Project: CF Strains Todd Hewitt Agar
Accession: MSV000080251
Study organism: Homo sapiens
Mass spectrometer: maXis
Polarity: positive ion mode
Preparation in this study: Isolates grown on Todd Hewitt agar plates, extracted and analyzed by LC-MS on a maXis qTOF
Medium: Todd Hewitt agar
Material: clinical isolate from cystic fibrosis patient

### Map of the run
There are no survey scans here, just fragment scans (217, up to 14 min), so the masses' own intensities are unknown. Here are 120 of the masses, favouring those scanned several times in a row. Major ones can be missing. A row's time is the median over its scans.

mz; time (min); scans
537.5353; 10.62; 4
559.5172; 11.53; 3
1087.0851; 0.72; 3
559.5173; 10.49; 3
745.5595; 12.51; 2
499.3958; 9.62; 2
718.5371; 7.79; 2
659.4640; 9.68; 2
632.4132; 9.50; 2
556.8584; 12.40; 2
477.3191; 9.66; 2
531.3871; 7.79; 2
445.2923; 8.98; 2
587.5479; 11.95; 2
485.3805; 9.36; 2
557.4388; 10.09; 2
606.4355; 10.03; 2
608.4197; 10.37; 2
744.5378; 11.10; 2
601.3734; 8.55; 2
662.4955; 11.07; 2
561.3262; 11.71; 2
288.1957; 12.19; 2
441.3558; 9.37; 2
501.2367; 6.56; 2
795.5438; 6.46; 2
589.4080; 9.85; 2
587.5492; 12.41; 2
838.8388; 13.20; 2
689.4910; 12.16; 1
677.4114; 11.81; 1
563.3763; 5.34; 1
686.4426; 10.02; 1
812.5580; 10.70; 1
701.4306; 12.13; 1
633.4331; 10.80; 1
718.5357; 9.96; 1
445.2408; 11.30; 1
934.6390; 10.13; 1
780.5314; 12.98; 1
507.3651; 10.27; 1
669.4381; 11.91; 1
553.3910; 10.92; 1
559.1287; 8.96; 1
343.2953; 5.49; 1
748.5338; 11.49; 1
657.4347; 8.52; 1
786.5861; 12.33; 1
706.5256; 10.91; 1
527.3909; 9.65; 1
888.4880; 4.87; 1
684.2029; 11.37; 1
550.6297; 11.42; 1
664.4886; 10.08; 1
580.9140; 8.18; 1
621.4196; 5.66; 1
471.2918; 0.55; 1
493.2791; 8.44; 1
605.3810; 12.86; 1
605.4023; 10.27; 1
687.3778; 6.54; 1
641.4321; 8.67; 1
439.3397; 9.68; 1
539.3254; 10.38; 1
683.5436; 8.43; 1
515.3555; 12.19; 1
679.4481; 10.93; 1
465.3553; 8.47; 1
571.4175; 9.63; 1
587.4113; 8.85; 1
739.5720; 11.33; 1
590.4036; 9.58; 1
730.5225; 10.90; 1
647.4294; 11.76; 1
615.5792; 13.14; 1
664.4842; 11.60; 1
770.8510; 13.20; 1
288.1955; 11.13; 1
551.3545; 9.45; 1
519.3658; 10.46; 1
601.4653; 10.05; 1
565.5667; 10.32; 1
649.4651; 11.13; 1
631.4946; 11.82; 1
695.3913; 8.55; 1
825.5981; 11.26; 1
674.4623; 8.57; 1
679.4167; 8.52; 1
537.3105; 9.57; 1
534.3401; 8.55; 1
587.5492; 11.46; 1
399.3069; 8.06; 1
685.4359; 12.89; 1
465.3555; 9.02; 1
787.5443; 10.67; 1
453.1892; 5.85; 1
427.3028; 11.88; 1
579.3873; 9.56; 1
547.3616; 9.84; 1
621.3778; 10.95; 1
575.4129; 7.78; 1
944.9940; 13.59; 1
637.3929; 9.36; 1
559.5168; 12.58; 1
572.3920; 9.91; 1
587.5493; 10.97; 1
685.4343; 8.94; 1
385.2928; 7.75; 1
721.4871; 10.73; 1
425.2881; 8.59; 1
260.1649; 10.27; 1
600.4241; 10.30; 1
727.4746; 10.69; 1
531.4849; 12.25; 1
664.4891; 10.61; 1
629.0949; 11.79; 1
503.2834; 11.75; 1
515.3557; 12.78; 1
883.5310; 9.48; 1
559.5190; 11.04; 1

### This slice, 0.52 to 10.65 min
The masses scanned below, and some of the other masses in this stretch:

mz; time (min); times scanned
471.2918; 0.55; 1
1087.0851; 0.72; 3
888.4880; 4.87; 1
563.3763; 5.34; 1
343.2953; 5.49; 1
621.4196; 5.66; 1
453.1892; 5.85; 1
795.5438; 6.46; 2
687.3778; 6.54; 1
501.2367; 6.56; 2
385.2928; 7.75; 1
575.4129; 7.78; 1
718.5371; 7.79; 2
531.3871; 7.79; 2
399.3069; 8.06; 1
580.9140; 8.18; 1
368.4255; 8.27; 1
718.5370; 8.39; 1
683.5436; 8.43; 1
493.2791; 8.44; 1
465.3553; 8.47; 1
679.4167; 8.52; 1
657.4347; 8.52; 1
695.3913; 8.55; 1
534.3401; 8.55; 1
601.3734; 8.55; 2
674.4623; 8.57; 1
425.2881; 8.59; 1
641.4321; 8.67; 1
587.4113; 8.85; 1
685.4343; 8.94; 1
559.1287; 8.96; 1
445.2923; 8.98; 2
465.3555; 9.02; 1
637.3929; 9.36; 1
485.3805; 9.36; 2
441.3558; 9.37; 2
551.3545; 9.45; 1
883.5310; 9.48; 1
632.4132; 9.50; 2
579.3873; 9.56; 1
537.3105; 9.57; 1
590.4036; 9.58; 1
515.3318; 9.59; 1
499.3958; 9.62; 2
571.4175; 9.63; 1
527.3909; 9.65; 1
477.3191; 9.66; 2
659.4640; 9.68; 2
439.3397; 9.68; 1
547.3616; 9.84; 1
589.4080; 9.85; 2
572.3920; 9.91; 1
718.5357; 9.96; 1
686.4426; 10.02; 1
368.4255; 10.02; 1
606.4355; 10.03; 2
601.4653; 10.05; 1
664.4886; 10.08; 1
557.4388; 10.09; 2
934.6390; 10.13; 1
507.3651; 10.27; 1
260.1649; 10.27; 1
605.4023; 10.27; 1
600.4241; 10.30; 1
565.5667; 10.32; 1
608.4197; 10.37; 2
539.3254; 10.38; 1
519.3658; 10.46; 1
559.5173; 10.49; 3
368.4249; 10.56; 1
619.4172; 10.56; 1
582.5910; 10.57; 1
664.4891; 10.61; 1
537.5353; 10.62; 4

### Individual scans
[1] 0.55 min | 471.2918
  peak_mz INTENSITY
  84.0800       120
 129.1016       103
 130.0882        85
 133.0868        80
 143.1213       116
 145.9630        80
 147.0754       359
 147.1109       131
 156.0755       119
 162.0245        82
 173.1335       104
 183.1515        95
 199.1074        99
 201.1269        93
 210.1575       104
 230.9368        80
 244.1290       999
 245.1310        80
Likely formula C21H38N6O6 ([M+H]+, ion C21H39N6O6+). This scan alone may not settle the call.
Structure candidates for C21H38N6O6 [M+H]+, most likely first:
- 0.14 CC(C)C(NC(=O)C(N)CCCCN)C(=O)N1CCCC1C(=O)NC(CCC(N)=O)C(=O)O (in silico)
- 0.86 something else

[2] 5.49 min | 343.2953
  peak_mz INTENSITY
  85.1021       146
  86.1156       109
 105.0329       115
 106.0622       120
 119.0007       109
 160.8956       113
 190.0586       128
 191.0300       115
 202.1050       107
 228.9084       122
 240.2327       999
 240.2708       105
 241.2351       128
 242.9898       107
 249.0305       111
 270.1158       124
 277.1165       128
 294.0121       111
Peaks explained: 240.2327 C15H30NO+, 85.1021 C6H13+. Composition C19H39N2O3+; not identified further.

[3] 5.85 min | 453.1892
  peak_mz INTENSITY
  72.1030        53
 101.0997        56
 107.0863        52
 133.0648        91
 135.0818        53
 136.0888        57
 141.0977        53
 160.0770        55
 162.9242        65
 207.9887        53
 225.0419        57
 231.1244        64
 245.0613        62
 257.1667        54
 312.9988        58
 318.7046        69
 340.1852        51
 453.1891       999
Best ion formula, uncertain: C24H30NaO7+. This ion alone may not settle the call.

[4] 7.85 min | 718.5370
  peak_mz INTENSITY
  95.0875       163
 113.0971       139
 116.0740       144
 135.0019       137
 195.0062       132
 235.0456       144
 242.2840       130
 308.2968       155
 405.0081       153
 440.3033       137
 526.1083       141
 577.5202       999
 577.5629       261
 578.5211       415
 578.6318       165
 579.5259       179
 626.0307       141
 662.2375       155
Assigned ions: 577.5202 C37H69O4+, 242.2840 C16H36N+, 113.0971 C7H13O+. Composition C39H77NO8P+; not identified further.

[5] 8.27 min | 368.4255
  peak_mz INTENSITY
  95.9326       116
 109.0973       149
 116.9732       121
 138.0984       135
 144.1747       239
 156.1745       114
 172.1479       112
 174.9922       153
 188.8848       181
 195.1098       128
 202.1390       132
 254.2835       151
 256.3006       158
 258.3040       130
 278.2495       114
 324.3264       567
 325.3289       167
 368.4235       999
Fragment formulas: 256.3006 C17H38N+, 254.2835 C17H36N+, 156.1745 C10H22N+, 144.1747 C9H22N+. Best ion formula, uncertain: C25H54N+. Some main peaks are unassigned, so the spectrum may be mixed.

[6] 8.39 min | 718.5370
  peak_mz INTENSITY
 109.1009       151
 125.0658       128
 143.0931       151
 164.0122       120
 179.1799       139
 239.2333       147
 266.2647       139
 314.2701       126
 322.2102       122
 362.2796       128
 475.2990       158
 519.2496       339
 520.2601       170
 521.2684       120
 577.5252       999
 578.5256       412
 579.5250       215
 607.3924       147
Fragments: 577.5252 C34H74O4P+, 179.1799 C13H23+, 109.1009 C8H13+. Likely formula C39H76NO8P ([M+H]+, ion C39H77NO8P+). Class: Glycerophospholipids.

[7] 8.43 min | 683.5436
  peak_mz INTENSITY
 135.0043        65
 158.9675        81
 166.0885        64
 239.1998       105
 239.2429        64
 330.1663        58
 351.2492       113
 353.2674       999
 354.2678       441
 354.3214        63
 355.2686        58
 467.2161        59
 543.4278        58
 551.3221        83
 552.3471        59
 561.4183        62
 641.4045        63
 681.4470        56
Composition C38H76NaO8+; not identified further. This scan alone may not settle the call.

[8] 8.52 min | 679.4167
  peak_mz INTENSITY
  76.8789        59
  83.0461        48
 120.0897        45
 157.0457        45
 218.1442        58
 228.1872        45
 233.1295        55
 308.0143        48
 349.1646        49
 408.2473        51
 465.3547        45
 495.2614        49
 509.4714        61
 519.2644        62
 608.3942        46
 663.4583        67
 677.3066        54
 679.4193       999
Best ion formula, uncertain: C39H60NaO8+. This ion alone may not settle the call.

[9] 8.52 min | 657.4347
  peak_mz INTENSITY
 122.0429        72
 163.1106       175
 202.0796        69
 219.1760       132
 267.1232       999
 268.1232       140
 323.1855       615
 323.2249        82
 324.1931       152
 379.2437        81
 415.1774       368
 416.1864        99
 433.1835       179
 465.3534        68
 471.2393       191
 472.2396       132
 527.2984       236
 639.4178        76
Fragments: 527.2984 C31H43O7+, 471.2393 C27H35O7+, 323.1855 C18H27O5+, 267.1232 C14H19O5+. Tentatively CC(C)(C)c1cc(CCC(=O)OCC(CO)(CO)COC(=O)CCc2cc(C(C)(C)C)c(O)c(C(C)(C)C)c2)cc(C(C)(C)C)c1O (C39H60O8, [M+H]+).
Structure candidates for C39H60O8 [M+H]+, most likely first:
- 0.60 CC(C)(C)c1cc(CCC(=O)OCC(CO)(CO)COC(=O)CCc2cc(C(C)(C)C)c(O)c(C(C)(C)C)c2)cc(C(C)(C)C)c1O
- 0.07 CC(C)(C)c1cc(CCC(=O)OCC(C)(COC(=O)CCc2cc(C(C)(C)C)c(O)c(C(C)(C)C)c2)C(O)O)cc(C(C)(C)C)c1O
- 0.33 something else

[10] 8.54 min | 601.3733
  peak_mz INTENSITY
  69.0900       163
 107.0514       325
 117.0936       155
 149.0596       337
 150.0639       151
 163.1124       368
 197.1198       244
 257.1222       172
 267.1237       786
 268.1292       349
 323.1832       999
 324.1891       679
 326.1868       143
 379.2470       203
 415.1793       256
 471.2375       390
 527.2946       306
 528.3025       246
Assigned product ions: 471.2375 C27H35O7+, 323.1832 C18H27O5+, 267.1237 C14H19O5+. Likely formula C35H52O8 ([M+H]+, ion C35H53O8+).
Structure candidates for C35H52O8 [M+H]+, most likely first:
- 0.12 CC(C)(C)c1cc(CCC(=O)OCC(CO)(CO)COC(=O)CCc2cc(C(C)(C)C)c(O)c(C(C)(C)C)c2)ccc1O (in silico)
- 0.88 something else

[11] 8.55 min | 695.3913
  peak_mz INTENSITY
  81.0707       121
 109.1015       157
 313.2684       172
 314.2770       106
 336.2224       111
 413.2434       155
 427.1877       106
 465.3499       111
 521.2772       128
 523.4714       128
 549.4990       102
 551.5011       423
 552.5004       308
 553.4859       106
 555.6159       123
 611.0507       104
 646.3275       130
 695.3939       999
Appears at about the same time as scan 9, and together they fit one molecule, C39H60O8, as [M+H]+ there and [M+K]+ here. The ion is then C39H60KO8+.

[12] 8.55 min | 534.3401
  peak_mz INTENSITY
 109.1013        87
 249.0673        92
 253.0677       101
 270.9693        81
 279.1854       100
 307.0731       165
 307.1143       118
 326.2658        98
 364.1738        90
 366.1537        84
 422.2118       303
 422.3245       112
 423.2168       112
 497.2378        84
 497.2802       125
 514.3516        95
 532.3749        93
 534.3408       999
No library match. Formula: undetermined. By mass alone: 109.1013 C8H13+.

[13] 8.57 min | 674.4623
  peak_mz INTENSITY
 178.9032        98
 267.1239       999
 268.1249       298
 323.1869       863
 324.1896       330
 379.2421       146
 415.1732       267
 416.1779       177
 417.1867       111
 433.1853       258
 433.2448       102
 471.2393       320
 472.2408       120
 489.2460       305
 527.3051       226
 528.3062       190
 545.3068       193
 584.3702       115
Elutes with scan 9, and the two masses fit one molecule, C39H60O8, as [M+H]+ there and [M+NH4]+ here. That would make the ion C39H64NO8+.

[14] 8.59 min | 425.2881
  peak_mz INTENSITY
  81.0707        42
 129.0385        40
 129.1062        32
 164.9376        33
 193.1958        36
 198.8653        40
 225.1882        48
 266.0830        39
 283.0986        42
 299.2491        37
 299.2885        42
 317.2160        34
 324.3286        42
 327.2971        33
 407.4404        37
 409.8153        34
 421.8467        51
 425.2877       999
Best ion formula, uncertain: C22H42NaO6+. This scan alone may not settle the call.

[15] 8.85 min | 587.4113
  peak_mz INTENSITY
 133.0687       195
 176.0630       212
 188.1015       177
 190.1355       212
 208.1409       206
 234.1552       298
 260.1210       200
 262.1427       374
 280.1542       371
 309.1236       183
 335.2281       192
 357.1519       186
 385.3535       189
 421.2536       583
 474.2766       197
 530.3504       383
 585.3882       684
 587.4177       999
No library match. Formula: undetermined.

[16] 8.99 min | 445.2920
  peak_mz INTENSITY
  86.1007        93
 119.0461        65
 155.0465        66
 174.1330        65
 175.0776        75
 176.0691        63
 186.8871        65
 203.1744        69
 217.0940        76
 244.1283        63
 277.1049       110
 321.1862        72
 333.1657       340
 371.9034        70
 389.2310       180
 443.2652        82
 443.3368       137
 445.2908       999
Best ion formula, uncertain: C25H42NaO5+. This ion alone may not settle the call.

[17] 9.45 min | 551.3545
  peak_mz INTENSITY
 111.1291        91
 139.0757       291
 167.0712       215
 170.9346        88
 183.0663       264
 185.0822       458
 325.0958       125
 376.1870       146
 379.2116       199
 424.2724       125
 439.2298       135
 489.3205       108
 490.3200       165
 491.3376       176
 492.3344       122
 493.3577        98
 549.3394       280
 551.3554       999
Best ion formula, uncertain: C29H52NaO8+. This scan alone may not settle the call.

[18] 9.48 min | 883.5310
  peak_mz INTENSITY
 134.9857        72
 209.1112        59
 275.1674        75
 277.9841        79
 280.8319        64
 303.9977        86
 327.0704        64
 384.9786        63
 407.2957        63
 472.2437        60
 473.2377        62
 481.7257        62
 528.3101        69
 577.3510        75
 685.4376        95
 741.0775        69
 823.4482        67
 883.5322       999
Tentatively the lipid PI 36:3 (C45H81O13P, [M+Na]+). This ion alone may not settle the call.

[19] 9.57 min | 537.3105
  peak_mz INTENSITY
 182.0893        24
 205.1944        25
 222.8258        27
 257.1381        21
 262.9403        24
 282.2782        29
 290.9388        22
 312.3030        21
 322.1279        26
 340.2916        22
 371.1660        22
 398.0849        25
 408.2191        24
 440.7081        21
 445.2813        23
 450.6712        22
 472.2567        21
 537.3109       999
Best ion formula, uncertain: C31H47NaO4P+. This ion alone may not settle the call.

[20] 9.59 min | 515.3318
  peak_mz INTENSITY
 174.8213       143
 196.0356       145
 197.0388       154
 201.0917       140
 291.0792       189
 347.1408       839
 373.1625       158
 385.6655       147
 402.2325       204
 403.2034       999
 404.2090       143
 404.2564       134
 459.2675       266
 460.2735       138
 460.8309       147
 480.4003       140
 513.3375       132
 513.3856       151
Best ion formula, uncertain: C31H48O4P+. This scan alone may not settle the call.

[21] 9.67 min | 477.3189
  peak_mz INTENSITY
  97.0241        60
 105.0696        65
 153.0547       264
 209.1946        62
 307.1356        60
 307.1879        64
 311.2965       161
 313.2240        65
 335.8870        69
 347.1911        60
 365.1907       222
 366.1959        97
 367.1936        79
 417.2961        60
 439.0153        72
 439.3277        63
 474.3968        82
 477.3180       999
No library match. Formula: undetermined. Losses from the precursor: C2H4O2 to 417.2961. By mass alone: 105.0696 C8H9+.

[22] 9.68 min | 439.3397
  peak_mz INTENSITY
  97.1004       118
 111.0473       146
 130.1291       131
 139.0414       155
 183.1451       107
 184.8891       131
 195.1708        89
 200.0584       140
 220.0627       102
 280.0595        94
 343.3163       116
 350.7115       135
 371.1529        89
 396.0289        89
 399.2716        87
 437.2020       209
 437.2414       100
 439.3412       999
Best ion formula, uncertain: C24H48NaO5+. This ion alone may not settle the call.

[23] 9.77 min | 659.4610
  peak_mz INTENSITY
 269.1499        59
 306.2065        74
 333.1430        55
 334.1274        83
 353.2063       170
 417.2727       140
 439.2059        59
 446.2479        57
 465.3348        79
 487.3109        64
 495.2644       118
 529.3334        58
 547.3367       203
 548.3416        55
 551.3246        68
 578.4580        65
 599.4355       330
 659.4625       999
Likely formula C36H64N2O7 ([M+Na]+, ion C36H64N2NaO7+). This scan alone may not settle the call.

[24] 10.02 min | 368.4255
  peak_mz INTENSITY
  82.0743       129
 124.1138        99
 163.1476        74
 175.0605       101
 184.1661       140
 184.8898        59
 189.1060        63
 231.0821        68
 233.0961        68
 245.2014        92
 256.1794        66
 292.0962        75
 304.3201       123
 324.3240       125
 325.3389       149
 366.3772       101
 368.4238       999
Best ion formula, uncertain: C25H54N+. This scan alone may not settle the call.

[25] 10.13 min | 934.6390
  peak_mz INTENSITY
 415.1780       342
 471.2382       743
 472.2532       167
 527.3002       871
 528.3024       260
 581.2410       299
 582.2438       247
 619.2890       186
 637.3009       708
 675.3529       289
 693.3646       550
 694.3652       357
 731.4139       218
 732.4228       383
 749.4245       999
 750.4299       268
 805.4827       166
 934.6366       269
Best ion formula, uncertain: C56H88NO10+. This ion alone may not settle the call.

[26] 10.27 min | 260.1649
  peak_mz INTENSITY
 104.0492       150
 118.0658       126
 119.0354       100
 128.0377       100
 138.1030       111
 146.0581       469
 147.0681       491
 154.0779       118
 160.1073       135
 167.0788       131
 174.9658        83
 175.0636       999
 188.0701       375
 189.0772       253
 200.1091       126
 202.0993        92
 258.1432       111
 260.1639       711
Assigned ions: 188.0701 C11H10NO2+, 118.0658 C8H8N+, 104.0492 C7H6N+. Tentatively 2-heptyl-3-hydroxy-4(1H)-Quinolone, CCCCCCCc1nc2ccccc2c(O)c1O or a related isomer (C16H21NO2, [M+H]+). Class: Quinolines and derivatives.
Structure candidates for C16H21NO2 [M+H]+, most likely first:
- 0.33 2-heptyl-3-hydroxy-4(1H)-Quinolone, CCCCCCCc1nc2ccccc2c(O)c1O
- 0.67 something else

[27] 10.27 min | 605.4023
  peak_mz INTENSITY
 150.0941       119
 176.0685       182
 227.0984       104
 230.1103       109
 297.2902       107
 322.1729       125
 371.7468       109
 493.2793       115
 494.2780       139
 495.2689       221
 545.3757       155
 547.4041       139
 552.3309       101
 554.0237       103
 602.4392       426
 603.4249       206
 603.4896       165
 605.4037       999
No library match. Formula: undetermined.

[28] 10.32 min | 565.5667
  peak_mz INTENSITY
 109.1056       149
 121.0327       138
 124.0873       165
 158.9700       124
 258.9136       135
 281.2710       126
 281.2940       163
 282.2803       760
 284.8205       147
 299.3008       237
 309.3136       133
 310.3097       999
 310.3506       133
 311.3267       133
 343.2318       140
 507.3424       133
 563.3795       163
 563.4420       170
Best ion formula, uncertain: C36H73N2O2+. This scan alone may not settle the call. Some main peaks are unassigned, so the spectrum may be mixed.

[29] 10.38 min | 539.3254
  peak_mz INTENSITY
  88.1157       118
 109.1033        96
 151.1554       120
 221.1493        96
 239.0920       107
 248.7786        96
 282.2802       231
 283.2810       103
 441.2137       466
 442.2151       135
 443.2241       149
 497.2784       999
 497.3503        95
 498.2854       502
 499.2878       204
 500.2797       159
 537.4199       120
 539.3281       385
Likely formula C31H49O4P ([M+Na]+, ion C31H49NaO4P+). Class: Organic phosphoric acids and derivatives. This ion alone may not settle the call.

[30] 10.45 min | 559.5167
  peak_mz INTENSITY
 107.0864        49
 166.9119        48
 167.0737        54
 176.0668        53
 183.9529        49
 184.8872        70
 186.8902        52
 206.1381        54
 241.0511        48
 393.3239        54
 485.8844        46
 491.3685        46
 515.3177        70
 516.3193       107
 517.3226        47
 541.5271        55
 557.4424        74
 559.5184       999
Best ion formula, uncertain: C34H68N2NaO2+. This ion alone may not settle the call.

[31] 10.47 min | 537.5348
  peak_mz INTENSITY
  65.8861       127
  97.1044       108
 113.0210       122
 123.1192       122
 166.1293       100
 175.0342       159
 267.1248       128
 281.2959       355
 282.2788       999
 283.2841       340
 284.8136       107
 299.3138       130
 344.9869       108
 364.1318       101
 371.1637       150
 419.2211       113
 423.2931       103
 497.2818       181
Fragments: 282.2788 C18H36NO+, 281.2959 C18H37N2+. Best ion formula, uncertain: C34H69N2O2+.

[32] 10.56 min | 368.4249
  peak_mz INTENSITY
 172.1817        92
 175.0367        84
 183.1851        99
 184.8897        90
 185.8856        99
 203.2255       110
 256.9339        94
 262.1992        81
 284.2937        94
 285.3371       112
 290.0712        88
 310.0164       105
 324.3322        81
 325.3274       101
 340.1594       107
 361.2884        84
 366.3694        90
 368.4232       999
Best ion formula, uncertain: C25H54N+.

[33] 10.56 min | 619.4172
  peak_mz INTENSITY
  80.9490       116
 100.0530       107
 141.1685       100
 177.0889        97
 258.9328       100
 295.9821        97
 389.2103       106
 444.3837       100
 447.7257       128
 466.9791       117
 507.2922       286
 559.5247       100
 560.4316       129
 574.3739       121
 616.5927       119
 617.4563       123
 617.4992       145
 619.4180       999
Fragment formulas: 507.2922 C26H44NaO8+, 389.2103 C17H34NaO8+. Best ion formula, uncertain: C34H60NaO8+.

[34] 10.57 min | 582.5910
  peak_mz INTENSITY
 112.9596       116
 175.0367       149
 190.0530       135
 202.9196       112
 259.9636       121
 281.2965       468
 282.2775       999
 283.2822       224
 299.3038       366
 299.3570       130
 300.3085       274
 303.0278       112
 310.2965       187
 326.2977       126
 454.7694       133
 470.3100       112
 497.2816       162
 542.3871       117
Composition C36H76N3O2+; not identified further. This ion alone may not settle the call.

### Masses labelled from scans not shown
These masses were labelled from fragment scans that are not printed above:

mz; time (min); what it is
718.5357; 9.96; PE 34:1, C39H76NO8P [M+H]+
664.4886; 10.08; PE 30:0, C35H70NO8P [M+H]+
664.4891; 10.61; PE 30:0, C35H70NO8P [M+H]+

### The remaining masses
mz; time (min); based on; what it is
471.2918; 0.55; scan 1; probably C21H38N6O6 [M+H]+
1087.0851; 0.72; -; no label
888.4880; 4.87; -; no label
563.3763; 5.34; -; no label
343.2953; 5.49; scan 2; probably C19H39N2O3+
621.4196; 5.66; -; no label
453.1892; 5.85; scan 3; tentatively C24H30NaO7+
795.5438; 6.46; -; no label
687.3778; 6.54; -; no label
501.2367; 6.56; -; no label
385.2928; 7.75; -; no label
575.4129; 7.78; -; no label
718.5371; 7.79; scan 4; probably C39H77NO8P+
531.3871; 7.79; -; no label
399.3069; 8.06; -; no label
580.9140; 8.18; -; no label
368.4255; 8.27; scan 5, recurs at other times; tentatively C25H54N+ (the spectrum may be mixed) (perhaps background, or a peak's tail)
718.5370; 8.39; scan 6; probably C39H76NO8P [M+H]+
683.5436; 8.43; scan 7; probably C38H76NaO8+
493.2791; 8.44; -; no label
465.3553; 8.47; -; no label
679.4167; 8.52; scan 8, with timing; probably [M+Na]+ of the molecule that gives 657.4347 (C39H60O8), usually a lab contaminant
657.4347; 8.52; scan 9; tentatively CC(C)(C)c1cc(CCC(=O)OCC(CO)(CO)COC(=O)CCc2cc(C(C)(C)C)c(O)c(C(C)(C)C)c2)cc(C(C)(C)C)c1O, C39H60O8 [M+H]+, usually a lab contaminant
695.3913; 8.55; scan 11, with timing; probably [M+K]+ of the molecule that gives 657.4347 (C39H60O8), usually a lab contaminant
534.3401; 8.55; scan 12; no label
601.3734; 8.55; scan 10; probably C35H52O8 [M+H]+
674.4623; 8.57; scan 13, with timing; probably [M+NH4]+ of the molecule that gives 657.4347 (C39H60O8), usually a lab contaminant
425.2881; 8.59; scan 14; tentatively C22H42NaO6+
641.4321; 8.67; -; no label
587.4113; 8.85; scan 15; no label
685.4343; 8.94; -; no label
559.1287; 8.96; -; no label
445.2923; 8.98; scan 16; tentatively C25H42NaO5+
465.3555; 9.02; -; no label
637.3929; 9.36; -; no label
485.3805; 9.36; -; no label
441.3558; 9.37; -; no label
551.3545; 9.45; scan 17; tentatively C29H52NaO8+
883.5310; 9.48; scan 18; tentatively PI 36:3, C45H81O13P [M+Na]+
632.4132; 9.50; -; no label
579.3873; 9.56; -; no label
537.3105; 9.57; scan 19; tentatively C31H47NaO4P+
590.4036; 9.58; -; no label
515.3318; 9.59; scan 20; tentatively C31H48O4P+
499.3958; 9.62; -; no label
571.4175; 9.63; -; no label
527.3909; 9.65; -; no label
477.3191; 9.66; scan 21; no label
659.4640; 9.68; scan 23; probably C36H64N2O7 [M+Na]+
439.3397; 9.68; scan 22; tentatively C24H48NaO5+
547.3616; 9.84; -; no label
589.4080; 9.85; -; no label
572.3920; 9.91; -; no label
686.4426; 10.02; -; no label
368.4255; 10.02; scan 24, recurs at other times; tentatively C25H54N+ (perhaps background, or a peak's tail)
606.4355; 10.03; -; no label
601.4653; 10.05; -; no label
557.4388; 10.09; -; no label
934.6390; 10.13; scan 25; tentatively C56H88NO10+
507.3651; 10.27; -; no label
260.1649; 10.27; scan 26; tentatively 2-heptyl-3-hydroxy-4(1H)-Quinolone or an isomer, C16H21NO2 [M+H]+
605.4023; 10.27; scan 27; no label
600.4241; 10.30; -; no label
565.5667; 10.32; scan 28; tentatively C36H73N2O2+ (the spectrum may be mixed)
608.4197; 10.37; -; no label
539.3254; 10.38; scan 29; probably C31H49O4P [M+Na]+
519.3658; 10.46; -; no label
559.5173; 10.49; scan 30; tentatively C34H68N2NaO2+
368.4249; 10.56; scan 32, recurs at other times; tentatively C25H54N+ (perhaps background, or a peak's tail)
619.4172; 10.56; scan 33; tentatively C34H60NaO8+
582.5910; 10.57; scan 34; probably C36H76N3O2+
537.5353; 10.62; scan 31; tentatively C34H69N2O2+

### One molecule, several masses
- At 8.52 min, 4 masses probably come from one molecule, tentatively CC(C)(C)c1cc(CCC(=O)OCC(CO)(CO)COC(=O)CCc2cc(C(C)(C)C)c(O)c(C(C)(C)C)c2)cc(C(C)(C)C)c1O (C39H60O8), usually a lab contaminant: 657.4347 [M+H]+, 679.4167 [M+Na]+, 674.4623 [M+NH4]+ and 695.3913 [M+K]+.